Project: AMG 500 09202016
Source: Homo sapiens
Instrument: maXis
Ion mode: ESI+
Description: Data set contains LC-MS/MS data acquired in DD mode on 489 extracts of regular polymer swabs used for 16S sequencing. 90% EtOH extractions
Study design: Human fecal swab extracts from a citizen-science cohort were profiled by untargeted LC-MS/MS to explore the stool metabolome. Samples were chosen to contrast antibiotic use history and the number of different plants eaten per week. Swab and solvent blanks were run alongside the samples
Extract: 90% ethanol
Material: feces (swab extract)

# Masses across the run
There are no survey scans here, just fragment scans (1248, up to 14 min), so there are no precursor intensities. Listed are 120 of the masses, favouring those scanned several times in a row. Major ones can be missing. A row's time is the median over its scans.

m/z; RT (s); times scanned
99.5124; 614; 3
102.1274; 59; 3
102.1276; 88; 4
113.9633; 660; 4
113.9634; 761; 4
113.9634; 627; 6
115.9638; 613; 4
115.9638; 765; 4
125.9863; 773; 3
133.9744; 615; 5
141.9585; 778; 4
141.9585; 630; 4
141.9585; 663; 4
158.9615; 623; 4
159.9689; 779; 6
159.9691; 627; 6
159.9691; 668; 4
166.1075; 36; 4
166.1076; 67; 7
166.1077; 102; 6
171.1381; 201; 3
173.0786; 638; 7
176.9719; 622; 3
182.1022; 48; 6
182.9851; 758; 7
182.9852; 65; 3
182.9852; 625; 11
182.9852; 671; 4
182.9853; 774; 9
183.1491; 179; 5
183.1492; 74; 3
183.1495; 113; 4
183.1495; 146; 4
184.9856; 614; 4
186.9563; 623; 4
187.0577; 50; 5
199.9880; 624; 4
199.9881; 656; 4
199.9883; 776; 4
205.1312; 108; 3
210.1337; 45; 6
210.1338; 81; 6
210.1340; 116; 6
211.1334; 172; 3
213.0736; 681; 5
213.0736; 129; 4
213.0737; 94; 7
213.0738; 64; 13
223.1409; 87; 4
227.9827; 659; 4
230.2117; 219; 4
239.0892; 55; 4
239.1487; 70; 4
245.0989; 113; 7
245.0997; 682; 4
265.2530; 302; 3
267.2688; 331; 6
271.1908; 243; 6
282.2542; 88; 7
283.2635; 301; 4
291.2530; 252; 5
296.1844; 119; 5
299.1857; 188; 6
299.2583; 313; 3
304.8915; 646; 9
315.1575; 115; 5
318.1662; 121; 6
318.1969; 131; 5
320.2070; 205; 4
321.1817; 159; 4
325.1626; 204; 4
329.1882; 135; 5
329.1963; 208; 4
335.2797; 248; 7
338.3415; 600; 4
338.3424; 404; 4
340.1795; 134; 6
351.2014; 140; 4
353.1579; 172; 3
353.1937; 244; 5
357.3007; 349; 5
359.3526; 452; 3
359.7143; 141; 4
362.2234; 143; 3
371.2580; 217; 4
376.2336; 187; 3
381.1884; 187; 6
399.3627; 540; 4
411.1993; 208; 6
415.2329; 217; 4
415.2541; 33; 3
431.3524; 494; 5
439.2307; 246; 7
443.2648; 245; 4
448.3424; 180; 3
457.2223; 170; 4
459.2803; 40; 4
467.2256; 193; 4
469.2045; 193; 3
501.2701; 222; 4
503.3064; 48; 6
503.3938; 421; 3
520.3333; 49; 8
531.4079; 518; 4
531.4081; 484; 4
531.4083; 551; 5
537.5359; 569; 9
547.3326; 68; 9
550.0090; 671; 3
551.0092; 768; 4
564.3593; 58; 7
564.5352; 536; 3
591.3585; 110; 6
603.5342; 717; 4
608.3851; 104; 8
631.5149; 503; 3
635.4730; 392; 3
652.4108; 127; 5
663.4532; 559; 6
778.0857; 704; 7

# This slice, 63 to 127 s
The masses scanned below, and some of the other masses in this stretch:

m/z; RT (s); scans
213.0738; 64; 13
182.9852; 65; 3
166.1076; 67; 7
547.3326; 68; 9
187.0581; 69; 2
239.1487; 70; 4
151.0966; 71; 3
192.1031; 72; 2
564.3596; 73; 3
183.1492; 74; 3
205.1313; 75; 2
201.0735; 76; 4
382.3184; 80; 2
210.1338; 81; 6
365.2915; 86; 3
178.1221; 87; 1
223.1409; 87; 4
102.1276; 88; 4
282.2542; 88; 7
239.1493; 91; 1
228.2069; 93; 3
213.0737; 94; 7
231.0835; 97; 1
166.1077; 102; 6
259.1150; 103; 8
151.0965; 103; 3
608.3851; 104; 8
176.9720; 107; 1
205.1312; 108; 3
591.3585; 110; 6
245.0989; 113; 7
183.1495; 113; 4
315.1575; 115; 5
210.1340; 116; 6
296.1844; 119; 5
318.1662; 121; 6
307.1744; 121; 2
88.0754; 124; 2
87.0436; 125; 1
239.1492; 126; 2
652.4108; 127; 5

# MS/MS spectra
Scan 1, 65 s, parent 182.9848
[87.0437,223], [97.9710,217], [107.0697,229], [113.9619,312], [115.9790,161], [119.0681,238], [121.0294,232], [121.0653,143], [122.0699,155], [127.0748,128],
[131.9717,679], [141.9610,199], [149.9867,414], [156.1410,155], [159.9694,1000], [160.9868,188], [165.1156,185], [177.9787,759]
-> Likely inorganic or metal-containing ion. A better scan would help confirm this. Estimated probability 0.78.

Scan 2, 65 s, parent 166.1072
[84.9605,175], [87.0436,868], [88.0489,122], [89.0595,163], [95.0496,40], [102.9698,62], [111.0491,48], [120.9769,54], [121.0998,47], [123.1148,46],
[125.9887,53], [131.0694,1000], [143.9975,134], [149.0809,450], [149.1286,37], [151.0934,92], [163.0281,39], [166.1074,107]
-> Likely formula C6H12O4 ([M+NH4]+, ion C6H16NO4+). A better scan would help confirm this. Estimated probability 0.72.
Candidates for C6H12O4 [M+NH4]+, with the chance of each: 2-[2-(2-hydroxyethoxy)ethoxy]acetaldehyde, O=CCOCCOCCO: 17%; 2-(2-hydroxyethoxy)ethyl acetate, CC(=O)OCCOCCO: 5%; not listed: 78%
Annotated peaks: 87.0436 C4H7O2+; 89.0595 C4H9O2+ (loss of C2H7NO2); 131.0694 C6H11O3+ (loss of H2O + NH3); 149.0809 C6H13O4+ (loss of NH3); 166.1074 C6H16NO4+ (precursor)

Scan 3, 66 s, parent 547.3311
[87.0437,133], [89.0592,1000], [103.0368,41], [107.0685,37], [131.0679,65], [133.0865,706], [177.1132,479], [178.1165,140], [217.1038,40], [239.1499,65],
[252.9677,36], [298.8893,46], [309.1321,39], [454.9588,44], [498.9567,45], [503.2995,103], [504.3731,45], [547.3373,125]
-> Likely dodecaethylene glycol, OCCOCCOCCOCCOCCOCCOCCOCCOCCOCCOCCOCCO (C24H50O13, [M+H]+). A better scan would help confirm this. Estimated probability 0.77.
Candidates for C24H50O13 [M+H]+, with the chance of each: dodecaethylene glycol, OCCOCCOCCOCCOCCOCCOCCOCCOCCOCCOCCOCCO: 77%; OCCOCCOCCOCCOCCOCCCCOCCOCCOCCOCCOCCOO: 6%; not listed: 17%
Annotated peaks: 87.0437 C4H7O2+; 89.0592 C4H9O2+; 133.0865 C6H13O3+; 547.3373 C24H51O13+ (precursor)

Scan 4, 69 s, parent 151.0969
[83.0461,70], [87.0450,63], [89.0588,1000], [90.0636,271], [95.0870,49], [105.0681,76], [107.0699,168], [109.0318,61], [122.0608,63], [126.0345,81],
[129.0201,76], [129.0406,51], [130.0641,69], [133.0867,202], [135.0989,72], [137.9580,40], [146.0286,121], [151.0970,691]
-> Likely formula C6H14O4 ([M+H]+, ion C6H15O4+). Estimated probability 0.70.
Candidates for C6H14O4 [M+H]+, with the chance of each: Triethylene glycol, OCCOCCOCCO: 32%; not listed: 68%
Annotated peaks: 87.0450 C4H7O2+; 89.0588 C4H9O2+ (loss of C2H6O2); 107.0699 C4H11O3+ (loss of C2H4O); 133.0867 C6H13O3+ (loss of H2O); 151.0970 C6H15O4+ (precursor)

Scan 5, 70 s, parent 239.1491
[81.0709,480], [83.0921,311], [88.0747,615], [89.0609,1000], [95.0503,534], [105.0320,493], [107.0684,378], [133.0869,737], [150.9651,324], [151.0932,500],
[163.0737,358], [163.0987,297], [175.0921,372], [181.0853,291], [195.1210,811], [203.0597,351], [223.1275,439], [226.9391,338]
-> Ion formula C10H23O6+; adduct and structure open. A better scan would help confirm this.

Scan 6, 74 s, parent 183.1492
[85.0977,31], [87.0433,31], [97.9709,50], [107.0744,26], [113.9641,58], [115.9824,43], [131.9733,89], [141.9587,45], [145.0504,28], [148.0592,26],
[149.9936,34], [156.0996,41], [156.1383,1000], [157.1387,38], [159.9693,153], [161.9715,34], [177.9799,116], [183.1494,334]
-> Likely formula C10H18N2O ([M+H]+, ion C10H19N2O+). A better scan would help confirm this. Estimated probability 0.86.
Annotated peaks: 156.1383 C9H18NO+ (loss of HCN); 183.1494 C10H19N2O+ (precursor)

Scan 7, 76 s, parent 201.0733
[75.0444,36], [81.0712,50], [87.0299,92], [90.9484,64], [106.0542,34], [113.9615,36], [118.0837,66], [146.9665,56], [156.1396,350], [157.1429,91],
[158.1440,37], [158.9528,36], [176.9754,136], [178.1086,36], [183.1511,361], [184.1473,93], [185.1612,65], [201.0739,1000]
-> Likely inorganic or metal-containing ion. A better scan would help confirm this. Estimated probability 0.78.

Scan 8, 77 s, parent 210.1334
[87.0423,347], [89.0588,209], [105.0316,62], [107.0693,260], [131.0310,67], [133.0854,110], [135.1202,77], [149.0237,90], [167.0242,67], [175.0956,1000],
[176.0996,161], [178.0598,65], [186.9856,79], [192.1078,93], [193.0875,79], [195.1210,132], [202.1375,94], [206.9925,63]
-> Tentative composition C8H20NO5+. Estimated probability 0.52.
Annotated peaks: 89.0588 C4H9O2+; 107.0693 C4H11O3+; 133.0854 C6H13O3+ (loss of C2H7NO2); 175.0956 C8H15O4+ (loss of H2O + NH3)

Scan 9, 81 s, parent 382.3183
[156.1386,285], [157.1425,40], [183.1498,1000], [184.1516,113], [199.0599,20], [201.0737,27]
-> Tentative composition C20H40N5O2+. This ion alone may not settle the call. Estimated probability 0.60.
Annotated peaks: 156.1386 C9H18NO+; 183.1498 C10H19N2O+

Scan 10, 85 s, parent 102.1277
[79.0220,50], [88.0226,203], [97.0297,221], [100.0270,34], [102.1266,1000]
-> Tentative composition C6H16N+. A better scan would help confirm this.

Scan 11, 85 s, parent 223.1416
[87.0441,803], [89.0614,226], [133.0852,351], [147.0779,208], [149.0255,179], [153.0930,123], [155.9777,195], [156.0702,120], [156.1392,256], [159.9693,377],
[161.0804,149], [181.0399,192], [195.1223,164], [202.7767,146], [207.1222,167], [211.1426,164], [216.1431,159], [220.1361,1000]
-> Tentative composition C10H20N2NaO2+. This ion alone may not settle the call. Some main peaks are unassigned, so the spectrum may be mixed.

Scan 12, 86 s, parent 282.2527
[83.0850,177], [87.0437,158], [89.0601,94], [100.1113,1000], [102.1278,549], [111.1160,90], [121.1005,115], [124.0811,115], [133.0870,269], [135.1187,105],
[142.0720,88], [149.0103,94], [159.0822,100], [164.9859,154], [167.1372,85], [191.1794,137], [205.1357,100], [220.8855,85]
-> By mass alone: 102.1278 C6H16N+, 83.0850 C6H11+.

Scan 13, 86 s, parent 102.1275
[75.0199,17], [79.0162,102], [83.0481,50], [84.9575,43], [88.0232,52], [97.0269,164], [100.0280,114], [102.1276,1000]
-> Tentative composition C6H16N+. A better scan would help confirm this.

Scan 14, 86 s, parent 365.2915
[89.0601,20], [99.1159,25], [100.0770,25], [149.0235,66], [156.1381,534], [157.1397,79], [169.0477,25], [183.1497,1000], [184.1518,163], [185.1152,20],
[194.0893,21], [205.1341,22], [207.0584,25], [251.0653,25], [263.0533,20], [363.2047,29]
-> Tentative composition C20H37N4O2+. This ion alone may not settle the call. Estimated probability 0.79.
Annotated peaks: 156.1381 C9H18NO+; 183.1497 C10H19N2O+

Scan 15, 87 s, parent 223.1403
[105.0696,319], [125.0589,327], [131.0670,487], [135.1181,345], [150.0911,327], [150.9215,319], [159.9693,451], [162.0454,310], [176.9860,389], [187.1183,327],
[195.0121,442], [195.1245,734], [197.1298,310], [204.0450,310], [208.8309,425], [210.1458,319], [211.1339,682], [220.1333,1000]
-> Neutral losses: 2 H2O to 187.1183.

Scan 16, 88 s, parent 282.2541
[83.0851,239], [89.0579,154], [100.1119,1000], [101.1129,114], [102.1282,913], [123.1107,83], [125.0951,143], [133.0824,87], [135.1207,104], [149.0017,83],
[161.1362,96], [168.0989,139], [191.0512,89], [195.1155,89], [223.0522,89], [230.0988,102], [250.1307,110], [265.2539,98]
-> By mass alone: 102.1282 C6H16N+, 100.1119 C6H14N+, 83.0851 C6H11+. Ranked ion formulas (unconfirmed): C16H32N3O+ 0.41.

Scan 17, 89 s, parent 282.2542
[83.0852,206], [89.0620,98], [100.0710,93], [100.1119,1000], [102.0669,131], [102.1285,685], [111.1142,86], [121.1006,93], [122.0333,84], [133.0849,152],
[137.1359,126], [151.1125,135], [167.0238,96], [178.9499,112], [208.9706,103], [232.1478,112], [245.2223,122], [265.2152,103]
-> By mass alone: 100.1119 C6H14N+, 83.0852 C6H11+.

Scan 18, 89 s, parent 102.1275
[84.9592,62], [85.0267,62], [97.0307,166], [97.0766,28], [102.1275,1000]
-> Tentative composition C6H16N+. A better scan would help confirm this.

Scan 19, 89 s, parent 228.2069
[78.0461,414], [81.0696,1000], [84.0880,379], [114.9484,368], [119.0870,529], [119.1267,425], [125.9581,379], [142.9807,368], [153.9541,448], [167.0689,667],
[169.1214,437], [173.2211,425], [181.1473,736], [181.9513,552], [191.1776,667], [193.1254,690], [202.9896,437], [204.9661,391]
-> Tentative composition C12H26N3O+. This ion alone may not settle the call. Some main peaks are unassigned, so the spectrum may be mixed.

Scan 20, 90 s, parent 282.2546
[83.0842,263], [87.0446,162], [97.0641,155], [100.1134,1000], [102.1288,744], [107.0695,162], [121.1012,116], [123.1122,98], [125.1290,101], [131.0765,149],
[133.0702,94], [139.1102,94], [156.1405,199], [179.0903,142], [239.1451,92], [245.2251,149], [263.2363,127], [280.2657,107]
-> By mass alone: 121.1012 C9H13+.

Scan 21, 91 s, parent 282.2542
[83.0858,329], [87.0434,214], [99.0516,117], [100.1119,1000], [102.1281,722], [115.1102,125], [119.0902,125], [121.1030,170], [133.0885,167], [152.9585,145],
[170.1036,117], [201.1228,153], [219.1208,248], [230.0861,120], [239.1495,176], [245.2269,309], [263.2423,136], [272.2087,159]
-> By mass alone: 102.1281 C6H16N+, 100.1119 C6H14N+, 83.0858 C6H11+. Ranked ion formulas (unconfirmed): C16H32N3O+ 0.13.

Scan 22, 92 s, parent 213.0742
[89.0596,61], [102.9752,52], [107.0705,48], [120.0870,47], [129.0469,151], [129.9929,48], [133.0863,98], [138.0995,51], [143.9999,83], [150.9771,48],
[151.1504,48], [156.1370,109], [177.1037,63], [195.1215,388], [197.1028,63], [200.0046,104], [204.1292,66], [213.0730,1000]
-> By mass alone: 133.0863 C6H13O3+, 107.0705 C4H11O3+, 89.0596 C4H9O2+.

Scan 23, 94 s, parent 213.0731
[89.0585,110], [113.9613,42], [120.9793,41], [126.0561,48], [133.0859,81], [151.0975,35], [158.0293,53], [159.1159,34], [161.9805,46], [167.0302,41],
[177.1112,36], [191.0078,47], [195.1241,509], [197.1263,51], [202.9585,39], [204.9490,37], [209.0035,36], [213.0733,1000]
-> By mass alone: 133.0859 C6H13O3+.

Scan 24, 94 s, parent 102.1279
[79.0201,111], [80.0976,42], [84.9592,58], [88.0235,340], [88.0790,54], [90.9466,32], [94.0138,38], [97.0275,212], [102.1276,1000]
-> Tentative composition C6H16N+.

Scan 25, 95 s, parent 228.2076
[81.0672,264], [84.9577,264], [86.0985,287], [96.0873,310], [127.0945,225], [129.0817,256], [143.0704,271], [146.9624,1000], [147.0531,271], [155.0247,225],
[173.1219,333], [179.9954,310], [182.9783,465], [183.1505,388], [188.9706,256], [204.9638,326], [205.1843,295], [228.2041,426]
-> Neutral losses: C2H7N to 183.1505.

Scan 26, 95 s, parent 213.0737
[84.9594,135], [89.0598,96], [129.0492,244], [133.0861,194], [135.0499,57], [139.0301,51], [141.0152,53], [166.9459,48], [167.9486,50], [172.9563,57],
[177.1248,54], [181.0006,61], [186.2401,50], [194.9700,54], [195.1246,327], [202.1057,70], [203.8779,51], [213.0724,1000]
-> By mass alone: 133.0861 C6H13O3+, 89.0598 C4H9O2+.

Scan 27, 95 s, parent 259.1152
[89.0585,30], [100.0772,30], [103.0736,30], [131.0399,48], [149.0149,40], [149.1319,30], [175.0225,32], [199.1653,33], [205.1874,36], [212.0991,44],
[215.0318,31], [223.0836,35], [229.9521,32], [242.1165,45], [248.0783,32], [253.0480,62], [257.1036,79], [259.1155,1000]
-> No annotation.

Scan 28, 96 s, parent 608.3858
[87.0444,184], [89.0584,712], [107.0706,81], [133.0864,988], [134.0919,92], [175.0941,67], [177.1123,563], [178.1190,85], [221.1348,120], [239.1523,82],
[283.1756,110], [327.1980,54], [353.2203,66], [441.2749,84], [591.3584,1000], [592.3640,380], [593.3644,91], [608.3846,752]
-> Likely HO-PEG13-OH, OCCOCCOCCOCCOCCOCCOCCOCCOCCOCCOCCOCCOCCO (C26H54O14, [M+NH4]+). Estimated probability 0.85. Likely class: Organooxygen compounds.
Candidates for C26H54O14 [M+NH4]+, with the chance of each: HO-PEG13-OH, OCCOCCOCCOCCOCCOCCOCCOCCOCCOCCOCCOCCOCCO: 85%; not listed: 15%
Annotated peaks: 87.0444 C4H7O2+; 107.0706 C4H11O3+; 133.0864 C6H13O3+; 177.1123 C8H17O4+; 283.1756 C12H27O7+; 591.3584 C26H55O14+ (loss of NH3); 608.3846 C26H58NO14+ (precursor)

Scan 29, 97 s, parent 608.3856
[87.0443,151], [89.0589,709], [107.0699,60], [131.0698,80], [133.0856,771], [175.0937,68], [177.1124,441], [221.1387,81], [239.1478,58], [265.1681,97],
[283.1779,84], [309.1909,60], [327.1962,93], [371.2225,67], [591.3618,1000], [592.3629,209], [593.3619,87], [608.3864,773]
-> Ion formula C26H58NO14+; adduct and structure open. Estimated probability 1.00. Likely class: Organooxygen compounds.
Annotated peaks: 87.0443 C4H7O2+; 89.0589 C4H9O2+; 107.0699 C4H11O3+; 131.0698 C6H11O3+; 133.0856 C6H13O3+; 177.1124 C8H17O4+; 221.1387 C10H21O5+; 309.1909 C14H29O7+; 327.1962 C21H27O3+; 608.3864 C26H58NO14+ (precursor)

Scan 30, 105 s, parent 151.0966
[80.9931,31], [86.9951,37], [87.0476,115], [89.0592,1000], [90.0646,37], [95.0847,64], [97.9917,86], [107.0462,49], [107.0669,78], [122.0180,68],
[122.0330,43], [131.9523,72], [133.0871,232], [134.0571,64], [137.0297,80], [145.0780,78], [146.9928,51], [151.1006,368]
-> Likely Triethylene glycol, OCCOCCOCCO (C6H14O4, [M+H]+). Estimated probability 0.76. Likely class: Organooxygen compounds. A better scan would help confirm this.
Candidates for C6H14O4 [M+H]+, with the chance of each: Triethylene glycol, OCCOCCOCCO: 76%; not listed: 24%
Annotated peaks: 89.0592 C4H9O2+ (loss of C2H6O2)

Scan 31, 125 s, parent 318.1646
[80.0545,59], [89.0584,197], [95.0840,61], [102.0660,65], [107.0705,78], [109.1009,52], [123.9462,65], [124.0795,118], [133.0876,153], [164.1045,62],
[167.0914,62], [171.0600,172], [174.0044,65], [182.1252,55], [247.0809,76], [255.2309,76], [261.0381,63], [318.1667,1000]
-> By mass alone: 167.0914 C6H15O5+, 109.1009 C8H13+, 107.0705 C4H11O3+, 102.0660 C3H8N3O+.

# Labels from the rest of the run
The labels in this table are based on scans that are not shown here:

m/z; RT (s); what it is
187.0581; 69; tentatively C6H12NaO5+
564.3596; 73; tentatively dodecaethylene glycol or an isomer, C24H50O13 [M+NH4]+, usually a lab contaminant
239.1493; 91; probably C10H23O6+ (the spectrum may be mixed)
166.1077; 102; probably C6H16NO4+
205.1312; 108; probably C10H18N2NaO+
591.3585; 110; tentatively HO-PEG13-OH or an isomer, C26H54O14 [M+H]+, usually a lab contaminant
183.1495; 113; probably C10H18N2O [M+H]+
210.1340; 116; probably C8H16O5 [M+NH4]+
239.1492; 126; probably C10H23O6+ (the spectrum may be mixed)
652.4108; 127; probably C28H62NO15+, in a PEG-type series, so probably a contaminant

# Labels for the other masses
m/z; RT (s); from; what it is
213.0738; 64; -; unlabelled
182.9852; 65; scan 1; probably an inorganic or metal-containing ion
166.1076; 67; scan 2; probably C6H12O4 [M+NH4]+
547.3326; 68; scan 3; likely dodecaethylene glycol, C24H50O13 [M+H]+, usually a lab contaminant
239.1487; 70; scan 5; probably C10H23O6+
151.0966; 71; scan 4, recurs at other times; probably C6H14O4 [M+H]+ (perhaps background, or a peak's tail)
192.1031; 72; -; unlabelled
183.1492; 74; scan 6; probably C10H18N2O [M+H]+
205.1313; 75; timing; probably [M+Na]+ of the molecule that gives 183.1492 (C10H18N2O)
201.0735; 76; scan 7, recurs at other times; probably an inorganic or metal-containing ion (perhaps background, or a peak's tail)
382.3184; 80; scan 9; tentatively C20H40N5O2+
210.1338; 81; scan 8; tentatively C8H20NO5+
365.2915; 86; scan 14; tentatively C20H37N4O2+
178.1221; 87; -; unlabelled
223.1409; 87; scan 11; tentatively C10H20N2NaO2+ (the spectrum may be mixed)
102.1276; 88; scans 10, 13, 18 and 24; tentatively C6H16N+
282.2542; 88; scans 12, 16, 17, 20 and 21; unlabelled
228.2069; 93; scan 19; tentatively C12H26N3O+ (the spectrum may be mixed)
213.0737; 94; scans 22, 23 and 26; unlabelled
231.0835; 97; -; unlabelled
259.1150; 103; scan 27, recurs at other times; unlabelled (perhaps background, or a peak's tail)
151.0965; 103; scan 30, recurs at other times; likely Triethylene glycol, C6H14O4 [M+H]+, usually a lab contaminant (perhaps background, or a peak's tail)
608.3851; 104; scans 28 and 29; likely HO-PEG13-OH, C26H54O14 [M+NH4]+, usually a lab contaminant
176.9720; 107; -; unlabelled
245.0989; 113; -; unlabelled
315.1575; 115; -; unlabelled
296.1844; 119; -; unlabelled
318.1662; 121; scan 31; unlabelled
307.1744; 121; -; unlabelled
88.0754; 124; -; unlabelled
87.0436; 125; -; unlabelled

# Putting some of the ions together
- At 74 s, 2 masses probably come from one molecule, C10H18N2O: 183.1492 [M+H]+ and 205.1313 [M+Na]+.